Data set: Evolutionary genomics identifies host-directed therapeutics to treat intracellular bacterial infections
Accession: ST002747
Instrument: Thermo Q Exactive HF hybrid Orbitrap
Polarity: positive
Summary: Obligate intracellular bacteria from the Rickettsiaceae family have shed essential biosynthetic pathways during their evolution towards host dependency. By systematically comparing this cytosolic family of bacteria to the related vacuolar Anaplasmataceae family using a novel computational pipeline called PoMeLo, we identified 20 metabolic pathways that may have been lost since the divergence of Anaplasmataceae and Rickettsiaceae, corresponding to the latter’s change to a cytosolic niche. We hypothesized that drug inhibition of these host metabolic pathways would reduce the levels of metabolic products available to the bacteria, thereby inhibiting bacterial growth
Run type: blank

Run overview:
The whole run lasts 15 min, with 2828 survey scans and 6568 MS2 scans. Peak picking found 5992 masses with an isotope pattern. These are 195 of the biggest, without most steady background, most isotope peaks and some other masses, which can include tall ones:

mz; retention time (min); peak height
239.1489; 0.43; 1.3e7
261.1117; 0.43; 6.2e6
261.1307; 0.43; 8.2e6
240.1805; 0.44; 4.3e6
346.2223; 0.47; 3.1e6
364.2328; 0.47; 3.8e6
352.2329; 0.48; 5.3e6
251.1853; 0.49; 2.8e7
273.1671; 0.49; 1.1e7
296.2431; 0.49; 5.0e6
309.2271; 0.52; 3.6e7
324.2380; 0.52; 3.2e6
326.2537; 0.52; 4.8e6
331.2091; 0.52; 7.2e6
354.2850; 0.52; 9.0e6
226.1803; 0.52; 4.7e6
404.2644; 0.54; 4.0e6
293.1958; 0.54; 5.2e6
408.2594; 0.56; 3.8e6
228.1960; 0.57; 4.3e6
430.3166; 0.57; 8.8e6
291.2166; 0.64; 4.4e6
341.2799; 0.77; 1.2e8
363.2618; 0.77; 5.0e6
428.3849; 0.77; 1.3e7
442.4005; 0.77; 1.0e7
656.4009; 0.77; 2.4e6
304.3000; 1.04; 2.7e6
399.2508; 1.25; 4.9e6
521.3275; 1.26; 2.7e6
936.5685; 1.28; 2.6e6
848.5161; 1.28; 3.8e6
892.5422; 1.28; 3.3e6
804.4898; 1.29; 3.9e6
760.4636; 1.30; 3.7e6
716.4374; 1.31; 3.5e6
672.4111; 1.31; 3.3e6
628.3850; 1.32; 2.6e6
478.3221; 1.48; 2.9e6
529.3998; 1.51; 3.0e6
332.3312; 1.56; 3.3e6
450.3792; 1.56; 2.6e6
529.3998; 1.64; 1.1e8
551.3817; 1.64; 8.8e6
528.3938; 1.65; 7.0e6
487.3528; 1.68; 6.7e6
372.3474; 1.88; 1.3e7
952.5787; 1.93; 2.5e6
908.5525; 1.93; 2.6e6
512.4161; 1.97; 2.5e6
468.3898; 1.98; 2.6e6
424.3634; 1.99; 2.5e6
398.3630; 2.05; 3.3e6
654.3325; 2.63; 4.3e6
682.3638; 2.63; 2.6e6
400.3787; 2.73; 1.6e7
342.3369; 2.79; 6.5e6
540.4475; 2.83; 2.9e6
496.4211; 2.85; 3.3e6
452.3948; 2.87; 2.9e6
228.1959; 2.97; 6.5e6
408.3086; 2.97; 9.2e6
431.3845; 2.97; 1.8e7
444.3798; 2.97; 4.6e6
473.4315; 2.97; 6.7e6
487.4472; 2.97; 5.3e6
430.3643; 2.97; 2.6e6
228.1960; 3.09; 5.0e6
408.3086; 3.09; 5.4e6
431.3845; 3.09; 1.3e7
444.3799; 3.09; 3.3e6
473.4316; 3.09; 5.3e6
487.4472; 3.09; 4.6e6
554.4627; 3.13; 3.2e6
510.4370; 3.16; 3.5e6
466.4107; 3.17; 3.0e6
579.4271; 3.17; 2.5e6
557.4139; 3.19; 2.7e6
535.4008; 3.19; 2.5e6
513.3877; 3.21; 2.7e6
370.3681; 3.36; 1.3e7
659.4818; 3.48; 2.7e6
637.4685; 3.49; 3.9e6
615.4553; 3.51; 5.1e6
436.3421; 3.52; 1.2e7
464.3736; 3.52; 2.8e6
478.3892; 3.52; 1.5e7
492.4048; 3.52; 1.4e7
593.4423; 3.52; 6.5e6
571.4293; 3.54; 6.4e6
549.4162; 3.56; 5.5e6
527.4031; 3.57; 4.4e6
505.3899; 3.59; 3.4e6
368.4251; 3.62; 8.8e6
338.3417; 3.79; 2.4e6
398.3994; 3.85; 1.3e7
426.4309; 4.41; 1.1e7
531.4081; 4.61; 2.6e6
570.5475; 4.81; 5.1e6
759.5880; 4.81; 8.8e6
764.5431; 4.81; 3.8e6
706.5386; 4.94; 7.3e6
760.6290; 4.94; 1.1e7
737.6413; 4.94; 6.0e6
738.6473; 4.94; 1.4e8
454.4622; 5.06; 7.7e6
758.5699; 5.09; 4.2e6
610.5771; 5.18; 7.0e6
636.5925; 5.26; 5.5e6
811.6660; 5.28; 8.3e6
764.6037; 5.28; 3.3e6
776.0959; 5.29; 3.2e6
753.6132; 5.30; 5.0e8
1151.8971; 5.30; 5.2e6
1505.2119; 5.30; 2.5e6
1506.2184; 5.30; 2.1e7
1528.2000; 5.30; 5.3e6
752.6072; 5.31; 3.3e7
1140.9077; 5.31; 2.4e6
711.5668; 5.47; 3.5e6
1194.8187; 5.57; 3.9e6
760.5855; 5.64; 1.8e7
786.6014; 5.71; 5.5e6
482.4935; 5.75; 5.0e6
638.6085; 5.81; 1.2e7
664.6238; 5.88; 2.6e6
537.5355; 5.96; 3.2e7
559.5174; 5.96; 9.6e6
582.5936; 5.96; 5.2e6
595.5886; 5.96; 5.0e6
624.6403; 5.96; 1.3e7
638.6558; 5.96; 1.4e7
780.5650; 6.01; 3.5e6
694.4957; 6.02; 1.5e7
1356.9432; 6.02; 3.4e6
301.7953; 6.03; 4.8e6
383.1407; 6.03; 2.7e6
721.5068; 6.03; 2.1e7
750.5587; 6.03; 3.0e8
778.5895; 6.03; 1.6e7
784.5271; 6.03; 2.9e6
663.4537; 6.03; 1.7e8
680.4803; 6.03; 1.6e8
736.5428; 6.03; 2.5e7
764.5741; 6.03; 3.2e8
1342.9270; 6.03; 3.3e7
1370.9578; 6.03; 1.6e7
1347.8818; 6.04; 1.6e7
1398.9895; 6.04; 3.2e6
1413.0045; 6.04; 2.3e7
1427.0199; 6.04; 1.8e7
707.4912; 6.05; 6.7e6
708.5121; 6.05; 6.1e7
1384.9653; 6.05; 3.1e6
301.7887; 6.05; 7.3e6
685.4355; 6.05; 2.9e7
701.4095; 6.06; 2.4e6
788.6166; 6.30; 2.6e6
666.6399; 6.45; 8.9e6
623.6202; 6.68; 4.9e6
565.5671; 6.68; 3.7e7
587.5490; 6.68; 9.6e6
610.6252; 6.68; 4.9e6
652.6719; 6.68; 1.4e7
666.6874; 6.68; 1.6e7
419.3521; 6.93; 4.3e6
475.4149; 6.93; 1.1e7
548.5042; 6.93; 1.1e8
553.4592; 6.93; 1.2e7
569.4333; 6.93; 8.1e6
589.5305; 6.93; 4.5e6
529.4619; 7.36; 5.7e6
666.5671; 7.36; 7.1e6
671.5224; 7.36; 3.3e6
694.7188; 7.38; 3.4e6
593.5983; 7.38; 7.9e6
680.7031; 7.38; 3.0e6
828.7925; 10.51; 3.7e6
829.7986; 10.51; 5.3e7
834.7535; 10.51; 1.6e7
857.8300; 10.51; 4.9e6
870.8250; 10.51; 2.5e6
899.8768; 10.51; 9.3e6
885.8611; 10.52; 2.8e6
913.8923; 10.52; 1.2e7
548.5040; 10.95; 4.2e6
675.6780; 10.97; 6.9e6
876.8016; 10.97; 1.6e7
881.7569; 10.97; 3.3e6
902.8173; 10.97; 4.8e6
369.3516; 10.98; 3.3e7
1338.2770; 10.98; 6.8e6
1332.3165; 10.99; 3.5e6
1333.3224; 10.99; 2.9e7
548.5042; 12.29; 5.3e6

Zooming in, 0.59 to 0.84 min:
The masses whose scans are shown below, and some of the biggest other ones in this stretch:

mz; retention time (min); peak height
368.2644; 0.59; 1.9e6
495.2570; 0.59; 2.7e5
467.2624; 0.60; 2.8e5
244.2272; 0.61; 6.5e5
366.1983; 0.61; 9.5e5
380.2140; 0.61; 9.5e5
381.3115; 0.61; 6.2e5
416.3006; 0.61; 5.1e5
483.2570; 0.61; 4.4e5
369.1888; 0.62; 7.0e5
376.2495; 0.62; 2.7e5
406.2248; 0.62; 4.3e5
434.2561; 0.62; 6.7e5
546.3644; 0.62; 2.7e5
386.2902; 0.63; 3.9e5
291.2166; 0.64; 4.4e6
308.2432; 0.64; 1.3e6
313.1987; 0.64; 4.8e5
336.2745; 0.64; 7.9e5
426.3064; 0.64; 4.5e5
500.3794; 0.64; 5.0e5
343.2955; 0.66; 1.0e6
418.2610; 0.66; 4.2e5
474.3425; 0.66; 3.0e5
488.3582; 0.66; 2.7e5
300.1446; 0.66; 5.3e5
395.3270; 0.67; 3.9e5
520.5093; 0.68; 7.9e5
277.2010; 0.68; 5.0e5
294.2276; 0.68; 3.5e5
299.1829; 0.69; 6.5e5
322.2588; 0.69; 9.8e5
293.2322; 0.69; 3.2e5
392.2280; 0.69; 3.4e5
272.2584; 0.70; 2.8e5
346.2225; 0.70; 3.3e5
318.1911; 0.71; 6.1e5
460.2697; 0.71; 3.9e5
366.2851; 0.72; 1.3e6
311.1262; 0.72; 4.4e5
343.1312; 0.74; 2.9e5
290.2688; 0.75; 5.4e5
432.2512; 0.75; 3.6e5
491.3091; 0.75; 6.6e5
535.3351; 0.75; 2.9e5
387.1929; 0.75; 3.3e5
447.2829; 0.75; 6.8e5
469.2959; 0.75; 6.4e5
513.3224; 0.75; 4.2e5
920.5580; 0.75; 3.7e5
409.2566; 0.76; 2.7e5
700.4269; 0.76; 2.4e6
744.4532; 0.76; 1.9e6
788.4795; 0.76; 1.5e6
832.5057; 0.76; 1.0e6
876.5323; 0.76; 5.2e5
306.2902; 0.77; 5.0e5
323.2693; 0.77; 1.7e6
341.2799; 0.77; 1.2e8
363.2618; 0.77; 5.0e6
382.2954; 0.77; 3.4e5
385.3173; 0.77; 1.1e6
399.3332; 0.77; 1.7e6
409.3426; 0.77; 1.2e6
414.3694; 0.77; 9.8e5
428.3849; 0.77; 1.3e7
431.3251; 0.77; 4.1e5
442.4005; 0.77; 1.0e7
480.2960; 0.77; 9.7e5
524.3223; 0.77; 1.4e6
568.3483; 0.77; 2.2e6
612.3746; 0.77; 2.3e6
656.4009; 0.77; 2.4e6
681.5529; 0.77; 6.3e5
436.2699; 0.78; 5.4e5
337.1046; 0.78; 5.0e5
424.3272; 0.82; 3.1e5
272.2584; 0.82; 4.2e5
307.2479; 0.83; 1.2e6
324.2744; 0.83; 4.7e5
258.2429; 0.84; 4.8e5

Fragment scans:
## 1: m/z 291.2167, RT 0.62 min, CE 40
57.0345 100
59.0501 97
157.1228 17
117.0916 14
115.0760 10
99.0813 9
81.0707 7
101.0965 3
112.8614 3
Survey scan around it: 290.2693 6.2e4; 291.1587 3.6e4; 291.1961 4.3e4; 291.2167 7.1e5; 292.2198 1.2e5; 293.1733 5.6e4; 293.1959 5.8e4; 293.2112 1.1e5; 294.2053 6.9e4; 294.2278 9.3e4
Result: Tentatively C=CCOCC(C)OCC(C)OCC(C)OCC(C)O or a related isomer (C15H30O5, [M+H]+). Confidence 0.51.
Possible structures for C15H30O5 [M+H]+ (probability):
C=CCOCC(C)OCC(C)OCC(C)OCC(C)O, p=40%
2-[2-[2-(2-prop-2-enoxypropoxy)propoxy]propoxy]propan-1-ol, C=CCOC(C)COC(C)COC(C)COC(C)CO, p=18%
none of these, p=42%
Peak formulas, by exact mass:
157.1228 = C9H17O2+
117.0916 = C6H13O2+
115.0760 = C6H11O2+
99.0813 = C6H11O+
81.0707 = C6H9+
59.0501 = C3H7O+
57.0345 = C3H5O+

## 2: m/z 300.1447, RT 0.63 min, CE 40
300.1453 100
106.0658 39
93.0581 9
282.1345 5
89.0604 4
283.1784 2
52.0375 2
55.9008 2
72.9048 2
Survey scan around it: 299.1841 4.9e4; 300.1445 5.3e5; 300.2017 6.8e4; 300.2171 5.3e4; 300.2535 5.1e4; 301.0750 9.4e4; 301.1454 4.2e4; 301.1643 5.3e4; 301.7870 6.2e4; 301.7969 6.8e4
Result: Formula candidates: C14H22NO6+, score 0.79. Top candidate: [M+H]+ of C14H21NO6. Under C14H22NO6+: peaks explained: 106.0658 C7H8N+, 89.0604 C4H9O2+. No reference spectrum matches.

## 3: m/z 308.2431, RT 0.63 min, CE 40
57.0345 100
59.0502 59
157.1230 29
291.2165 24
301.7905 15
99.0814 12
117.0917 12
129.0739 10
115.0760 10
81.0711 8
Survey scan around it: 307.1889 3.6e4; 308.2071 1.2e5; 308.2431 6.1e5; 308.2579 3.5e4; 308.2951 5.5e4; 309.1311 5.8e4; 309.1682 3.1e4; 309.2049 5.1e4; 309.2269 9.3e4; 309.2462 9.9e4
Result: Elutes with scan 1, and the two masses fit one molecule, C15H30O5, as [M+H]+ there and [M+NH4]+ here. So this ion is probably C15H34NO5+.
Possible structures for C15H30O5 [M+NH4]+ (probability):
C=CCOCC(C)OCC(C)OCC(C)OCC(C)O, p=44%
2-[2-[2-(2-prop-2-enoxypropoxy)propoxy]propoxy]propan-1-ol, C=CCOC(C)COC(C)COC(C)COC(C)CO, p=9%
CC1COC(C)COC(C)COC(C)COC(C)CO1 (in silico), p=3%
none of these, p=44%
Peak formulas, by exact mass:
157.1230 = C9H17O2+
117.0917 = C6H13O2+
115.0760 = C6H11O2+
99.0814 = C6H11O+
81.0711 = C6H9+
59.0502 = C3H7O+
57.0345 = C3H5O+

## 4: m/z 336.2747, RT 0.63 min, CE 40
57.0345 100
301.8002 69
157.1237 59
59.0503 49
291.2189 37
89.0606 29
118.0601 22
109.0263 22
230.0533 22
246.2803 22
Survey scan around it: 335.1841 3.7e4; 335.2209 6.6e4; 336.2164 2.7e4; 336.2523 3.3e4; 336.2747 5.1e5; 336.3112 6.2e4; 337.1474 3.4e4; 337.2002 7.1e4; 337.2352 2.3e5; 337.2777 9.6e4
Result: Best ion formula, uncertain: C17H38NO5+. Confidence 0.64.
Peak formulas, by exact mass:
291.2189 = C15H31O5+ (C2H7N lost)
157.1237 = C9H17O2+
59.0503 = C3H7O+
57.0345 = C3H5O+

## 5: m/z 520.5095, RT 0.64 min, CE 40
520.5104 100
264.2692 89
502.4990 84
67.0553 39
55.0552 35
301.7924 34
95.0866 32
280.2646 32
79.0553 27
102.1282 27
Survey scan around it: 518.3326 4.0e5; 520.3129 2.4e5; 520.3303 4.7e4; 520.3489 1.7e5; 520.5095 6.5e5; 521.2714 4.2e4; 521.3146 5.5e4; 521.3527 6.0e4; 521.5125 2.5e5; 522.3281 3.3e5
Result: Lipid: Cer 18:1;O2/16:0 (C34H67NO3, [M+H-H2O]+).
Peak formulas, by exact mass:
520.5104 = C34H66NO2+ precursor
280.2646 = C18H34NO+
102.1282 = C6H16N+
95.0866 = C7H11+
79.0553 = C6H7+
67.0553 = C5H7+
55.0552 = C4H7+

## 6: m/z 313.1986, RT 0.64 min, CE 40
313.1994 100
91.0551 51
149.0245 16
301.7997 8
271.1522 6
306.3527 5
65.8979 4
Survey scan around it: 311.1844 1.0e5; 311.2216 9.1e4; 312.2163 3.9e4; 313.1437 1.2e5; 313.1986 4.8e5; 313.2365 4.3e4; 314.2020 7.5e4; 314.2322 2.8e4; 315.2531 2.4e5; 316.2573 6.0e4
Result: Comes out with scan 1, and the two masses fit one molecule, C15H30O5, as [M+H]+ there and [M+Na]+ here. So this ion is probably C15H30NaO5+.
Peak formulas, by exact mass:
313.1994 = C15H30NaO5+ precursor
91.0551 = C7H7+

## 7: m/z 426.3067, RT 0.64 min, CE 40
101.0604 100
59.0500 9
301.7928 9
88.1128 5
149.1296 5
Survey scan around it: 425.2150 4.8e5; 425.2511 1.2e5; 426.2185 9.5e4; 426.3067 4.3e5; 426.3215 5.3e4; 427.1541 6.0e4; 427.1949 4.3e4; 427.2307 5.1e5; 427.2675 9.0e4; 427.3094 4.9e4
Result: Likely formula C20H40O8 ([M+NH4]+, ion C20H44NO8+). Confidence 0.90. Class: Carboxylic acids and derivatives.
Possible structures for C20H40O8 [M+NH4]+ (probability):
CC(=O)OCC(C)OCC(C)OCC(C)OCC(C)OCC(C)OCC(C)O (in silico), p=11%
CC(=O)OC(C)COC(C)COC(C)COC(C)COC(C)COC(C)CO (in silico), p=3%
none of these, p=86%
Peak formulas, by exact mass:
101.0604 = C5H9O2+
59.0500 = C3H7O+

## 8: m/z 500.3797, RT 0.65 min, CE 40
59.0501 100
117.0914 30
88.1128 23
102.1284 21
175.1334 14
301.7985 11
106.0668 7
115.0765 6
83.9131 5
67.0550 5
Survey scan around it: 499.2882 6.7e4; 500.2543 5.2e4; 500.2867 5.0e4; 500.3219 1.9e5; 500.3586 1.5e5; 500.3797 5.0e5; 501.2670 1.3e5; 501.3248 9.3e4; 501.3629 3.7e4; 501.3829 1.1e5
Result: Ion formula C24H54NO9+; adduct and structure open. Confidence 0.97. Class: Organooxygen compounds.
Peak formulas, by exact mass:
175.1334 = C9H19O3+
117.0914 = C6H13O2+
115.0765 = C6H11O2+
67.0550 = C5H7+
59.0501 = C3H7O+

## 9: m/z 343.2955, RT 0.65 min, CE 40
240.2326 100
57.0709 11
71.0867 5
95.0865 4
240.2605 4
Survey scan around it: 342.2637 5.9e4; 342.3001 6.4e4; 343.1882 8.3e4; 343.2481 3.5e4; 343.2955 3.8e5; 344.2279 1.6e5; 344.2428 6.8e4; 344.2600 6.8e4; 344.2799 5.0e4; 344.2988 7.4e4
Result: Ion formula C19H39N2O3+; adduct and structure open.

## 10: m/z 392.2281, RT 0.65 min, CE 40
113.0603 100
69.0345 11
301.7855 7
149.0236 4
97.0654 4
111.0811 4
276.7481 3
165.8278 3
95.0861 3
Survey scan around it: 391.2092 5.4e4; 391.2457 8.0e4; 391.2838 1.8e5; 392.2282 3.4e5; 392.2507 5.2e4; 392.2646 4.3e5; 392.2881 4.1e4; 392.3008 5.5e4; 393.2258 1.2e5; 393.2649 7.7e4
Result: Tentatively C=C(C)C(=O)OCCOCCOCCOCCOCCOC(=O)C(=C)C or a related isomer (C18H30O8, [M+NH4]+). Confidence 0.52. The spectrum may be mixed.
Possible structures for C18H30O8 [M+NH4]+ (probability):
C=C(C)C(=O)OCCOCCOCCOCCOCCOC(=O)C(=C)C, p=37%
none of these, p=63%
Peak formulas, by exact mass:
113.0603 = C6H9O2+
69.0345 = C4H5O+

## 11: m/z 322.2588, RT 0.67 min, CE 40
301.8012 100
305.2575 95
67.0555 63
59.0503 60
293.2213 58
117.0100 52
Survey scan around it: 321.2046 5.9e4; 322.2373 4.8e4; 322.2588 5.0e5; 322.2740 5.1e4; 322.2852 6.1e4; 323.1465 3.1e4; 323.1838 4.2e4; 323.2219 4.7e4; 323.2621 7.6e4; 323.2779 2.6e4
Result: Ion formula C16H36NO5+; adduct and structure open. Confidence 0.98. Class: Organooxygen compounds. This scan alone may not settle the call.
Peak formulas, by exact mass:
67.0555 = C5H7+
59.0503 = C3H7O+

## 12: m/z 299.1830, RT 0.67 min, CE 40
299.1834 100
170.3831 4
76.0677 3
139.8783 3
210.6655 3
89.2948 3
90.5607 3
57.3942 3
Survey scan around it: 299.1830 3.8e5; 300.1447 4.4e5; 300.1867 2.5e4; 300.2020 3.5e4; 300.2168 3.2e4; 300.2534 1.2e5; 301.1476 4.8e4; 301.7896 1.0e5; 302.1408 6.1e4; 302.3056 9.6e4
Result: Ion formula C14H28NaO5+; adduct and structure open. This ion alone may not settle the call.

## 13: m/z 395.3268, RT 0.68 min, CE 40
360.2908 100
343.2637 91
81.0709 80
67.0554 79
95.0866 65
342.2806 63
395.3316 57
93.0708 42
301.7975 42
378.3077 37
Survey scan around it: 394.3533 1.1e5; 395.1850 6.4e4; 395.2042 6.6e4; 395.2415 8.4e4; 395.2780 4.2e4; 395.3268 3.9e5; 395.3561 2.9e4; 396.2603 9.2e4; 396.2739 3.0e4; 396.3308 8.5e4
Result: Ion formula C23H43N2O3+; adduct and structure open. Confidence 0.99.
Peak formulas, by exact mass:
395.3316 = C23H43N2O3+ precursor
342.2806 = C23H36NO+ (2 H2O + NH3 lost)
95.0866 = C7H11+
93.0708 = C7H9+
81.0709 = C6H9+
67.0554 = C5H7+

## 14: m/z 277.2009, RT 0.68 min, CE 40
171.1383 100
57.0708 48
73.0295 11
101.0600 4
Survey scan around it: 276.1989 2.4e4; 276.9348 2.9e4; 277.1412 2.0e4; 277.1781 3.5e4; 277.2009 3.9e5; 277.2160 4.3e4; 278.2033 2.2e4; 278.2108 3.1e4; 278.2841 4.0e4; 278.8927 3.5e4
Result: Elutes with scan 12, and together they fit one molecule, C14H28O5, as [M+Na]+ there and [M+H]+ here. That would make the ion C14H29O5+.
Possible structures for C14H28O5 [M+H]+ (probability):
2-[2-(2-hydroxyethoxy)ethoxy]ethyl 2-propylpentanoate, CCCC(CCC)C(=O)OCCOCCOCCO, p=21%
2-[2-(2-hydroxyethoxy)ethoxy]ethyl 2-ethylhexanoate, CCCCC(CC)C(=O)OCCOCCOCCO, p=12%
none of these, p=67%
Peak formulas, by exact mass:
171.1383 = C10H19O2+
73.0295 = C3H5O2+
57.0708 = C4H9+

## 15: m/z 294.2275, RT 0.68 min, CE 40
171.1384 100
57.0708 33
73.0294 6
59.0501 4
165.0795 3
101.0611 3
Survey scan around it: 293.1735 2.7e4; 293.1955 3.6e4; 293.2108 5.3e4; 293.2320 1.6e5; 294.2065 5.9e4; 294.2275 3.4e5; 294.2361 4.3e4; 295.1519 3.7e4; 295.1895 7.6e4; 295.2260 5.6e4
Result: Elutes with scan 14, and the two masses fit one molecule, C14H28O5, as [M+H]+ there and [M+NH4]+ here. So this ion is probably C14H32NO5+.

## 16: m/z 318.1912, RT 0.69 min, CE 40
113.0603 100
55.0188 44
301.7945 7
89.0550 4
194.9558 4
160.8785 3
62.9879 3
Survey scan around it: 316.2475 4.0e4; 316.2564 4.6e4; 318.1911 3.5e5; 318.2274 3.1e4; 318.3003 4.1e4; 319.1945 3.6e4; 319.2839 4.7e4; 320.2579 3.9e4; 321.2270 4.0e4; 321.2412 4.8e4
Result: Ion formula C15H28NO6+; adduct and structure open. Confidence 0.93.
Possible structures for C15H24O6 [M+NH4]+ (probability):
2-[2-(2-prop-2-enoyloxypropoxy)propoxy]propyl prop-2-enoate, C=CC(=O)OCC(C)OCC(C)OCC(C)OC(=O)C=C, p=20%
3-[3-(3-prop-2-enoyloxypropoxy)propoxy]propyl prop-2-enoate, C=CC(=O)OCCCOCCCOCCCOC(=O)C=C, p=6%
C=CC(=O)OC(C)COCC(C)OCC(C)OC(=O)C=C, p=4%
3-[2-(2-prop-2-enoyloxypropoxy)propoxy]propyl prop-2-enoate, C=CC(=O)OCCCOCC(C)OCC(C)OC(=O)C=C, p=4%
C=CC(=O)OCC(C)OC(C)COCC(C)OC(=O)C=C, p=4%
none of these, p=62%
Peak formulas, by exact mass:
113.0603 = C6H9O2+
55.0188 = C3H3O+

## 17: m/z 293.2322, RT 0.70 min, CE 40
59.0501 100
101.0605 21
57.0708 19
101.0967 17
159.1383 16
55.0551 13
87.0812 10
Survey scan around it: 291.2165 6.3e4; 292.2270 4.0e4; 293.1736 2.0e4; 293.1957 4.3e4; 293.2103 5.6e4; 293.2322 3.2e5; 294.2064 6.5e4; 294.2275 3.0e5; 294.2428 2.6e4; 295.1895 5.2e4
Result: Likely formula C15H32O5 ([M+H]+, ion C15H33O5+). Confidence 0.98. Class: Organooxygen compounds.
Peak formulas, by exact mass:
159.1383 = C9H19O2+
101.0967 = C6H13O+
101.0605 = C5H9O2+
87.0812 = C5H11O+
59.0501 = C3H7O+
57.0708 = C4H9+
55.0551 = C4H7+

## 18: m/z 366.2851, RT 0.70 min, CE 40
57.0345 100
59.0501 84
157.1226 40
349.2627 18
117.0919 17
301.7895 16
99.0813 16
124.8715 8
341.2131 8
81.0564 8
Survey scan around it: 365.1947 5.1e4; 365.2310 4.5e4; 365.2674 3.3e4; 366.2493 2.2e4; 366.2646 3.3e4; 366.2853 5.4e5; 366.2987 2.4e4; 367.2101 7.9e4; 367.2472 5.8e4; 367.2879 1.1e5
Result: Likely formula C18H36O6 ([M+NH4]+, ion C18H40NO6+). Confidence 0.97.
Possible structures for C18H36O6 [M+NH4]+ (probability):
C=CCOCC(C)OCC(C)OCC(C)OCC(C)OCC(C)O, p=38%
C=CCOC(C)COC(C)COC(C)COC(C)COC(C)CO, p=17%
CC1COC(C)COC(C)COC(C)COC(C)COC(C)CO1, p=16%
none of these, p=29%
Peak formulas, by exact mass:
157.1226 = C9H17O2+
117.0919 = C6H13O2+
99.0813 = C6H11O+
59.0501 = C3H7O+
57.0345 = C3H5O+

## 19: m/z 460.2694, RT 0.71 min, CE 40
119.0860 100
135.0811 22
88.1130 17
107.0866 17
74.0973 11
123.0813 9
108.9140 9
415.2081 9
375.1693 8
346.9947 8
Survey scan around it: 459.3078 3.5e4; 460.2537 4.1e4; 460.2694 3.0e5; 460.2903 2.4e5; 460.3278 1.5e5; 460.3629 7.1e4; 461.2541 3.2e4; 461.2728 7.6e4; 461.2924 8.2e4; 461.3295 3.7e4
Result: Best ion formula, uncertain: C26H38NO6+. This scan alone may not settle the call. Confidence 0.70. The spectrum may be mixed.
Peak formulas, by exact mass:
135.0811 = C9H11O+
123.0813 = C8H11O+
119.0860 = C9H11+
107.0866 = C8H11+

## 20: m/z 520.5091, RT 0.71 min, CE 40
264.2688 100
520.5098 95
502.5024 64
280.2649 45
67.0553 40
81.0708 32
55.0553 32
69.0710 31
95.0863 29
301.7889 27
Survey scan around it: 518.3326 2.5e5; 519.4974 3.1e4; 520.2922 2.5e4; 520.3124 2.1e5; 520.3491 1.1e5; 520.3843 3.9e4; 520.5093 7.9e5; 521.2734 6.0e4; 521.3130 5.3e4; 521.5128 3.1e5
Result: Fragments are those of a ceramide. Mass fits Cer 18:1;O2/16:0, C34H67NO3, as [M+H-H2O]+. Double-bond positions are not determined.
Peak formulas, by exact mass:
520.5098 = C34H66NO2+ precursor
502.5024 = C34H64NO+ (H2O lost)
280.2649 = C18H34NO+
95.0863 = C7H11+
81.0708 = C6H9+
69.0710 = C5H9+
67.0553 = C5H7+
55.0553 = C4H7+

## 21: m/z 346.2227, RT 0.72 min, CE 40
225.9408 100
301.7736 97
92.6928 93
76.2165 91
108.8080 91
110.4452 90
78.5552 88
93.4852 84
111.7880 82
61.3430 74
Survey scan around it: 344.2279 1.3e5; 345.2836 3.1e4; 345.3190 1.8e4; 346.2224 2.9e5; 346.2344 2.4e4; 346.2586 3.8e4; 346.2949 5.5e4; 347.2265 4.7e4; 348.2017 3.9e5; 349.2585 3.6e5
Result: Best ion formula, uncertain: C17H32NO6+. This scan alone may not settle the call. Much of the strong signal is not assigned to this ion.

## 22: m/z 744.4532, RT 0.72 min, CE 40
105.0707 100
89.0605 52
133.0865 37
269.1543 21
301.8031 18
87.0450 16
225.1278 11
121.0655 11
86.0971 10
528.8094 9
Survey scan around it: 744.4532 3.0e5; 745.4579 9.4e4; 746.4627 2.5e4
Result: Likely formula C38H62O13 ([M+NH4]+, ion C38H66NO13+). Confidence 0.86.
Possible structures for C38H62O13 [M+NH4]+ (probability):
CC(c1ccccc1)c1ccc(OCCOCCOCCOCCOCCOCCOCCOCCOCCOCCOCCOCCO)cc1 (in silico), p=13%
OCCOCCOCCOCCOCCOCCOCCOCCOCCOCCOCCOCCOc1ccc(CCc2ccccc2)cc1 (in silico), p=4%
none of these, p=83%
Peak formulas, by exact mass:
133.0865 = C6H13O3+
121.0655 = C8H9O+
105.0707 = C8H9+
89.0605 = C4H9O2+
87.0450 = C4H7O2+

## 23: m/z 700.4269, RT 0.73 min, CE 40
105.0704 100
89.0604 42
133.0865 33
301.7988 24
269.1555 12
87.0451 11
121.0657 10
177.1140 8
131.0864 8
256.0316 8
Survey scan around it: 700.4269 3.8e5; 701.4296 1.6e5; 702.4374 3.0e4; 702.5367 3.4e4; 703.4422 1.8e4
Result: Likely formula C36H58O12 ([M+NH4]+, ion C36H62NO12+). Confidence 0.80.
Possible structures for C36H58O12 [M+NH4]+ (probability):
CC(c1ccccc1)c1ccc(OCCOCCOCCOCCOCCOCCOCCOCCOCCOCCOCCO)cc1 (in silico), p=9%
OCCOCCOCCOCCOCCOCCOCCOCCOCCOCCOCCOc1ccc(CCc2ccccc2)cc1 (in silico), p=4%
none of these, p=87%
Peak formulas, by exact mass:
269.1555 = C18H21O2+
256.0316 = C6H10NO10+
177.1140 = C8H17O4+
133.0865 = C6H13O3+
131.0864 = C10H11+
121.0657 = C8H9O+
105.0704 = C8H9+
89.0604 = C4H9O2+
87.0451 = C4H7O2+

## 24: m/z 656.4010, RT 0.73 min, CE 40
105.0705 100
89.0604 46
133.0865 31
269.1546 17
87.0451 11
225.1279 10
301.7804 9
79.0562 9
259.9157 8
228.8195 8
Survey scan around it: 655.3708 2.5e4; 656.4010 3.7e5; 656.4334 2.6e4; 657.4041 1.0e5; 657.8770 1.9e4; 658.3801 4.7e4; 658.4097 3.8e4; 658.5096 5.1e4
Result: Best ion formula, uncertain: C34H58NO11+. Confidence 0.74.
Possible structures for C34H54O11 [M+NH4]+ (probability):
CC(c1ccccc1)c1ccc(OCCOCCOCCOCCOCCOCCOCCOCCOCCOCCO)cc1 (in silico), p=6%
OCCOCCOCCOCCOCCOCCOCCOCCOCCOCCOc1ccc(CCc2ccccc2)cc1 (in silico), p=5%
none of these, p=89%
Peak formulas, by exact mass:
269.1546 = C18H21O2+
225.1279 = C16H17O+
133.0865 = C6H13O3+
105.0705 = C8H9+
89.0604 = C4H9O2+
87.0451 = C4H7O2+

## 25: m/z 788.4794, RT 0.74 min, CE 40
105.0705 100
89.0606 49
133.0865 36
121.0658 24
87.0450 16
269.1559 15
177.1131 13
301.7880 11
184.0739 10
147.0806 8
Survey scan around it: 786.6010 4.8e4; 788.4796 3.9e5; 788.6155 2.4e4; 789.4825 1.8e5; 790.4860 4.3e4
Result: Likely formula C40H66O14 ([M+NH4]+, ion C40H70NO14+). Confidence 0.78.
Peak formulas, by exact mass:
269.1559 = C18H21O2+
177.1131 = C8H17O4+
147.0806 = C10H11O+
133.0865 = C6H13O3+
121.0658 = C8H9O+
105.0705 = C8H9+
89.0606 = C4H9O2+
87.0450 = C4H7O2+

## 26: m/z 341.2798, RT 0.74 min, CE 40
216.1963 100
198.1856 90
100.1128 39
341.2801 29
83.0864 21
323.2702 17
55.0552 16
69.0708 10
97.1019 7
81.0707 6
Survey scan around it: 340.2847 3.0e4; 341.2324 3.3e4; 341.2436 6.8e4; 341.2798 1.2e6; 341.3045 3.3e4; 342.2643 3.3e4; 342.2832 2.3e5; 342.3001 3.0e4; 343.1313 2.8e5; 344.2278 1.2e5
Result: Ion formula C19H37N2O3+; adduct and structure open. Confidence 1.00. Class: Fatty Acyls.
Peak formulas, by exact mass:
341.2801 = C19H37N2O3+ precursor
216.1963 = C12H26NO2+
198.1856 = C12H24NO+
100.1128 = C6H14N+
97.1019 = C7H13+
83.0864 = C6H11+
81.0707 = C6H9+
69.0708 = C5H9+
55.0552 = C4H7+

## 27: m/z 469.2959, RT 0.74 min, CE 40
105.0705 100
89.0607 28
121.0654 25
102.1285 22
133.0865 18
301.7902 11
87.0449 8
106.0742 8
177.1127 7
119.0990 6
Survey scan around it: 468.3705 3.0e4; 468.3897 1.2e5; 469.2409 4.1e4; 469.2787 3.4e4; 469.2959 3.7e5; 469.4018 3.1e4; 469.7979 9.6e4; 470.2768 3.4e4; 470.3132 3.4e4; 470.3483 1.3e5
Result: Reads as multiply charged ion. This ion alone may not settle the call. Confidence 0.90.

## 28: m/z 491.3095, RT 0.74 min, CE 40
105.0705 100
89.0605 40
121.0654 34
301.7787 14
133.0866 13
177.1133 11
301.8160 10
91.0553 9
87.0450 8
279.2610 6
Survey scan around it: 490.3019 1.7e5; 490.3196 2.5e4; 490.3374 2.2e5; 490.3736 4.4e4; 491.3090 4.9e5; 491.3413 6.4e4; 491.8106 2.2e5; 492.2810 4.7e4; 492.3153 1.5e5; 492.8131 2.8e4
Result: Reads as multiply charged ion. This ion alone may not settle the call. Confidence 0.90.

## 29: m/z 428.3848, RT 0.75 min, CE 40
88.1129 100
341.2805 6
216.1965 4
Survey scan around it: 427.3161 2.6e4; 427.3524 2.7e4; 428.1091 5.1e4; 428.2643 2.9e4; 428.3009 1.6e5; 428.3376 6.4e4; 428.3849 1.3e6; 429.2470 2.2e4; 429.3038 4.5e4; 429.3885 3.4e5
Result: Formula candidates: C24H50N3O3+, score 0.89. Top candidate: [M+H]+ of C24H49N3O3. Under C24H50N3O3+: assigned ions: 216.1965 C12H26NO2+, 88.1129 C5H14N+. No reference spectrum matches.

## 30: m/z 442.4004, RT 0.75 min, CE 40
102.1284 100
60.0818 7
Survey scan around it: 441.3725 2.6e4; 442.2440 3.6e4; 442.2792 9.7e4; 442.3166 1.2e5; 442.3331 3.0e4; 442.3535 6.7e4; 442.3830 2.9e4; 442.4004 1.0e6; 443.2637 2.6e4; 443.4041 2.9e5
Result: Level 4: C25H51N3O3 | [M+H]+.
Peak formulas, by exact mass:
102.1284 = C6H16N+
60.0818 = C3H10N+

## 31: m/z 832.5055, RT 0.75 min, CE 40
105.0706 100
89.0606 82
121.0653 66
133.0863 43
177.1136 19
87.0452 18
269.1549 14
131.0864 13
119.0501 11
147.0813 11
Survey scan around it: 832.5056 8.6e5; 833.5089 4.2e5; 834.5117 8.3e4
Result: Likely formula C42H70O15 ([M+NH4]+, ion C42H74NO15+). Confidence 0.81.
Peak formulas, by exact mass:
269.1549 = C18H21O2+
177.1136 = C8H17O4+
147.0813 = C10H11O+
133.0863 = C6H13O3+
131.0864 = C10H11+
121.0653 = C8H9O+
119.0501 = C8H7O+
105.0706 = C8H9+
89.0606 = C4H9O2+
87.0452 = C4H7O2+

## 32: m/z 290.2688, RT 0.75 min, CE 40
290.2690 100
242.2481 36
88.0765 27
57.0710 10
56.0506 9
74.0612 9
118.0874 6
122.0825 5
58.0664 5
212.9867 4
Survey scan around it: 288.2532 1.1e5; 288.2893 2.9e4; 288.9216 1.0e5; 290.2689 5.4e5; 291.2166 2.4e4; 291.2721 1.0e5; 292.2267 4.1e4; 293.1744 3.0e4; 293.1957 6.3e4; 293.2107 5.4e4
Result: Small ions: 122.0825 C4H12NO3+, 118.0874 C5H12NO2+, 88.0765 C4H10NO+. No confident formula. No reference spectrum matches.

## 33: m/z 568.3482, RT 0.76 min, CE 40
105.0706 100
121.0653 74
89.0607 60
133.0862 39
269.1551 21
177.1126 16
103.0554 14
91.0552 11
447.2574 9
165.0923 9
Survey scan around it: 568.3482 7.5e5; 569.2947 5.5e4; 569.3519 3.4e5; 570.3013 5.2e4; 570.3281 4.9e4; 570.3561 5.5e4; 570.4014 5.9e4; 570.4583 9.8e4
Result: Ion formula C30H50NO9+; adduct and structure open. Confidence 0.92.
Peak formulas, by exact mass:
269.1551 = C18H21O2+
177.1126 = C8H17O4+
165.0923 = C10H13O2+
133.0862 = C6H13O3+
121.0653 = C8H9O+
105.0706 = C8H9+
103.0554 = C8H7+
91.0552 = C7H7+
89.0607 = C4H9O2+

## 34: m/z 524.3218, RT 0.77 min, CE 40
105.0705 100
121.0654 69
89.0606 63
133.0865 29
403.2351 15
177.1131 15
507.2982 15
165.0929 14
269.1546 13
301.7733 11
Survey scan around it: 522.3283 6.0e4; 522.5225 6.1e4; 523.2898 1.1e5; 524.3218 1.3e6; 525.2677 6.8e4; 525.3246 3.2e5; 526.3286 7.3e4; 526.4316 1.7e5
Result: Best ion formula, uncertain: C28H46NO8+. Confidence 0.57.
Peak formulas, by exact mass:
507.2982 = C28H43O8+ (NH3 lost)
403.2351 = C20H35O8+
269.1546 = C18H21O2+
165.0929 = C10H13O2+
121.0654 = C8H9O+
105.0705 = C8H9+

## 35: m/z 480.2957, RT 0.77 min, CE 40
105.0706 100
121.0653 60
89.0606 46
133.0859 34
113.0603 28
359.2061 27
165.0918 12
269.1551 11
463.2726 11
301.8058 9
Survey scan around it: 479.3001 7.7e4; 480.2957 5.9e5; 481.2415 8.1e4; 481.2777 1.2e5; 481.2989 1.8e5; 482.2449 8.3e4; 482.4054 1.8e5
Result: Likely formula C26H38O7 ([M+NH4]+, ion C26H42NO7+). Confidence 0.82.
Peak formulas, by exact mass:
463.2726 = C26H39O7+ (NH3 lost)
165.0918 = C10H13O2+
121.0653 = C8H9O+
113.0603 = C6H9O2+
105.0706 = C8H9+

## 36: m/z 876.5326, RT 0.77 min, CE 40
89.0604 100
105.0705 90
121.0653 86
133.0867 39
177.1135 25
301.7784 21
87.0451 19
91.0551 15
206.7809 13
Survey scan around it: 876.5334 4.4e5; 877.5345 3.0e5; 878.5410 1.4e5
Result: Likely formula C44H74O16 ([M+NH4]+, ion C44H78NO16+). Confidence 0.73.
Peak formulas, by exact mass:
177.1135 = C8H17O4+
133.0867 = C6H13O3+
121.0653 = C8H9O+
105.0705 = C8H9+
91.0551 = C7H7+
89.0604 = C4H9O2+
87.0451 = C4H7O2+

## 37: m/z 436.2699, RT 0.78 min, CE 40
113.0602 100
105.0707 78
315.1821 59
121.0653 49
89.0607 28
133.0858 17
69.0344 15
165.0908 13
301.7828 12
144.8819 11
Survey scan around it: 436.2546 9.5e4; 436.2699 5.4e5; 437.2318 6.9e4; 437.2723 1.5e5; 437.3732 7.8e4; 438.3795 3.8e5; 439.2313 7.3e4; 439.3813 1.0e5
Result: Best ion formula, uncertain: C24H38NO6+. Confidence 0.65.
Peak formulas, by exact mass:
315.1821 = C16H27O6+
121.0653 = C8H9O+
113.0602 = C6H9O2+
105.0707 = C8H9+
69.0344 = C4H5O+

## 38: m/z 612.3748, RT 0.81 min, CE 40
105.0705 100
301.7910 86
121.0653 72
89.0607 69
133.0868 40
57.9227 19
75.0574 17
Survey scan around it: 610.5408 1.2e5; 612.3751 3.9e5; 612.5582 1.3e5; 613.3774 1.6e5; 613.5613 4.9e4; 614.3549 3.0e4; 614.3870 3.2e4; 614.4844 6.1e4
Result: Best ion formula, uncertain: C32H54NO10+. This spectrum alone may not be enough to confirm it. Confidence 0.74.
Peak formulas, by exact mass:
133.0868 = C6H13O3+
121.0653 = C8H9O+
105.0705 = C8H9+
89.0607 = C4H9O2+

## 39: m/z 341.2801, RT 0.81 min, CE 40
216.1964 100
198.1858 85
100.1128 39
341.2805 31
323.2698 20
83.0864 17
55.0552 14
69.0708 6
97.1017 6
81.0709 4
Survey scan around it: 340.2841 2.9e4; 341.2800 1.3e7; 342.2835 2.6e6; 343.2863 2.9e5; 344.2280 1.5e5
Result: Ion formula C19H37N2O3+; adduct and structure open. Confidence 1.00. Class: Fatty Acyls.
Peak formulas, by exact mass:
341.2805 = C19H37N2O3+ precursor
216.1964 = C12H26NO2+
198.1858 = C12H24NO+
100.1128 = C6H14N+
97.1017 = C7H13+
83.0864 = C6H11+
81.0709 = C6H9+
69.0708 = C5H9+
55.0552 = C4H7+

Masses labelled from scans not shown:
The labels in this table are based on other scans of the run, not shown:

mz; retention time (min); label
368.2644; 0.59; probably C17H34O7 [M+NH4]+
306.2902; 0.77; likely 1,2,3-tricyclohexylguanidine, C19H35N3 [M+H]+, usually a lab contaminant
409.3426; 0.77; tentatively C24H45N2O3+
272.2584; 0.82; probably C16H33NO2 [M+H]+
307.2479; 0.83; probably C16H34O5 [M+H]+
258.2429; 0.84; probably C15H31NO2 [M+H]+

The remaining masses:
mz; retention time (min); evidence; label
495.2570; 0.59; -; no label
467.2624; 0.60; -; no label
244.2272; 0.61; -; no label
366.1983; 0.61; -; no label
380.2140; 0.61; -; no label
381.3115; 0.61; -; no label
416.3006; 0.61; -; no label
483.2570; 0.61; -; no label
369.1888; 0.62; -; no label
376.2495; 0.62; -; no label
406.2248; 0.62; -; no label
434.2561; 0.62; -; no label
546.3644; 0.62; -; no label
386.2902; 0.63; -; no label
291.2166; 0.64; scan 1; tentatively C=CCOCC(C)OCC(C)OCC(C)OCC(C)O or an isomer, C15H30O5 [M+H]+, usually a lab contaminant
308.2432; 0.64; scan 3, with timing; probably [M+NH4]+ of the molecule that gives 291.2166 (tentatively C=CCOCC(C)OCC(C)OCC(C)OCC(C)O or an isomer), usually a lab contaminant
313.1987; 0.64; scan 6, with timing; probably [M+Na]+ of the molecule that gives 291.2166 (tentatively C=CCOCC(C)OCC(C)OCC(C)OCC(C)O or an isomer), usually a lab contaminant
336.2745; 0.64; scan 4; tentatively C17H38NO5+
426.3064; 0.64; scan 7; probably C20H40O8 [M+NH4]+
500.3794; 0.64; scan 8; C24H54NO9+
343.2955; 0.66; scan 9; probably C19H39N2O3+
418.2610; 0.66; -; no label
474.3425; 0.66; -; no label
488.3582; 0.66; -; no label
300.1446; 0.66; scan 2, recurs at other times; no label (perhaps background, or a peak's tail)
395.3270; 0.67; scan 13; C23H43N2O3+
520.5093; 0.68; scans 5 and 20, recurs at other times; Cer 18:1;O2/16:0, C34H67NO3 [M+H-H2O]+ (perhaps background, or a peak's tail)
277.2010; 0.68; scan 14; probably C14H28O5 [M+H]+
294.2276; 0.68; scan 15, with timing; probably [M+NH4]+ of the molecule that gives 277.2010 (C14H28O5)
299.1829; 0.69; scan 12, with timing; probably [M+Na]+ of the molecule that gives 277.2010 (C14H28O5)
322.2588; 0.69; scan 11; probably C16H36NO5+
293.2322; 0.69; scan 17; probably C15H32O5 [M+H]+
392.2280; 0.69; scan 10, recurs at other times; tentatively C=C(C)C(=O)OCCOCCOCCOCCOCCOC(=O)C(=C)C or an isomer, C18H30O8 [M+NH4]+ (the spectrum may be mixed), usually a lab contaminant (perhaps background, or a peak's tail)
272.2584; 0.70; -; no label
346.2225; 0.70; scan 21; tentatively C17H32NO6+ (the spectrum may be mixed), in a PEG-type series, so probably a contaminant
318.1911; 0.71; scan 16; C15H28NO6+, in a PEG-type series, so probably a contaminant
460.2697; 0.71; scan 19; tentatively C26H38NO6+ (the spectrum may be mixed)
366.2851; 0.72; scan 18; probably C18H36O6 [M+NH4]+
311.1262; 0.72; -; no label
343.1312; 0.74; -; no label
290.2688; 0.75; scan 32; no label
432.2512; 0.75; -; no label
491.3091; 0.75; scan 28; probably a multiply charged ion
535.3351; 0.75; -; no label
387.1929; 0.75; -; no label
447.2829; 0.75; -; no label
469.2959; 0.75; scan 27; probably a multiply charged ion
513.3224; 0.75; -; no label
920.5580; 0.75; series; probably an ethoxylated polymer, one of a series with steps of C2H4O
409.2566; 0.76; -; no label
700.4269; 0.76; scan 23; probably C36H58O12 [M+NH4]+, in a PEG-type series, so probably a contaminant
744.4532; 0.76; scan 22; probably C38H62O13 [M+NH4]+, in a PEG-type series, so probably a contaminant
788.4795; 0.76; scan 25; probably C40H66O14 [M+NH4]+, in a PEG-type series, so probably a contaminant
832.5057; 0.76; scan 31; probably C42H70O15 [M+NH4]+, in a PEG-type series, so probably a contaminant
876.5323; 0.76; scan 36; probably C44H74O16 [M+NH4]+, in a PEG-type series, so probably a contaminant
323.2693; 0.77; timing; probably [M+H-H2O]+ of the molecule that gives 341.2799 (C19H36N2O3)
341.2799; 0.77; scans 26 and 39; C19H37N2O3+, which with 363.2618, 323.2693 and 681.5529 fits [M+H]+ of C19H36N2O3
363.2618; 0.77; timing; probably [M+Na]+ of the molecule that gives 341.2799 (C19H36N2O3)
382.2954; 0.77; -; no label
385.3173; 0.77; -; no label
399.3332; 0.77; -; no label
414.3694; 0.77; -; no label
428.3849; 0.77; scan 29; no label
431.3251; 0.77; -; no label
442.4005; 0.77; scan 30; probably C25H51N3O3 [M+H]+
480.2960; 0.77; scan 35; probably C26H38O7 [M+NH4]+, in a PEG-type series, so probably a contaminant
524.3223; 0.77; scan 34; tentatively C28H46NO8+, in a PEG-type series, so probably a contaminant
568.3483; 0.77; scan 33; C30H50NO9+, in a PEG-type series, so probably a contaminant
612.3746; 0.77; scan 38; tentatively C32H54NO10+, in a PEG-type series, so probably a contaminant
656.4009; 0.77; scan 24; tentatively C34H58NO11+, in a PEG-type series, so probably a contaminant
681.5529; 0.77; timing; probably [2M+H]+ of the molecule that gives 341.2799 (C19H36N2O3)
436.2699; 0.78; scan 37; tentatively C24H38NO6+, in a PEG-type series, so probably a contaminant
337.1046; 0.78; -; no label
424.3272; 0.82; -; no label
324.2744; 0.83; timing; probably [M+NH4]+ of the molecule that gives 307.2479 (C16H34O5)

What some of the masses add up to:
- At 0.64 min, 3 masses probably come from one molecule, tentatively C=CCOCC(C)OCC(C)OCC(C)OCC(C)O or an isomer (C15H30O5), usually a lab contaminant: 291.2166 [M+H]+, 313.1987 [M+Na]+ and 308.2432 [M+NH4]+.
- At 0.68 min, 3 masses probably come from one molecule, C14H28O5: 277.2010 [M+H]+, 299.1829 [M+Na]+ and 294.2276 [M+NH4]+.
- At 0.77 min, 4 masses probably come from one molecule, C19H36N2O3: 341.2799 [M+H]+, 363.2618 [M+Na]+, 323.2693 [M+H-H2O]+ and 681.5529 [2M+H]+.
- At 0.83 min, 2 masses probably come from one molecule, C16H34O5: 307.2479 [M+H]+ and 324.2744 [M+NH4]+.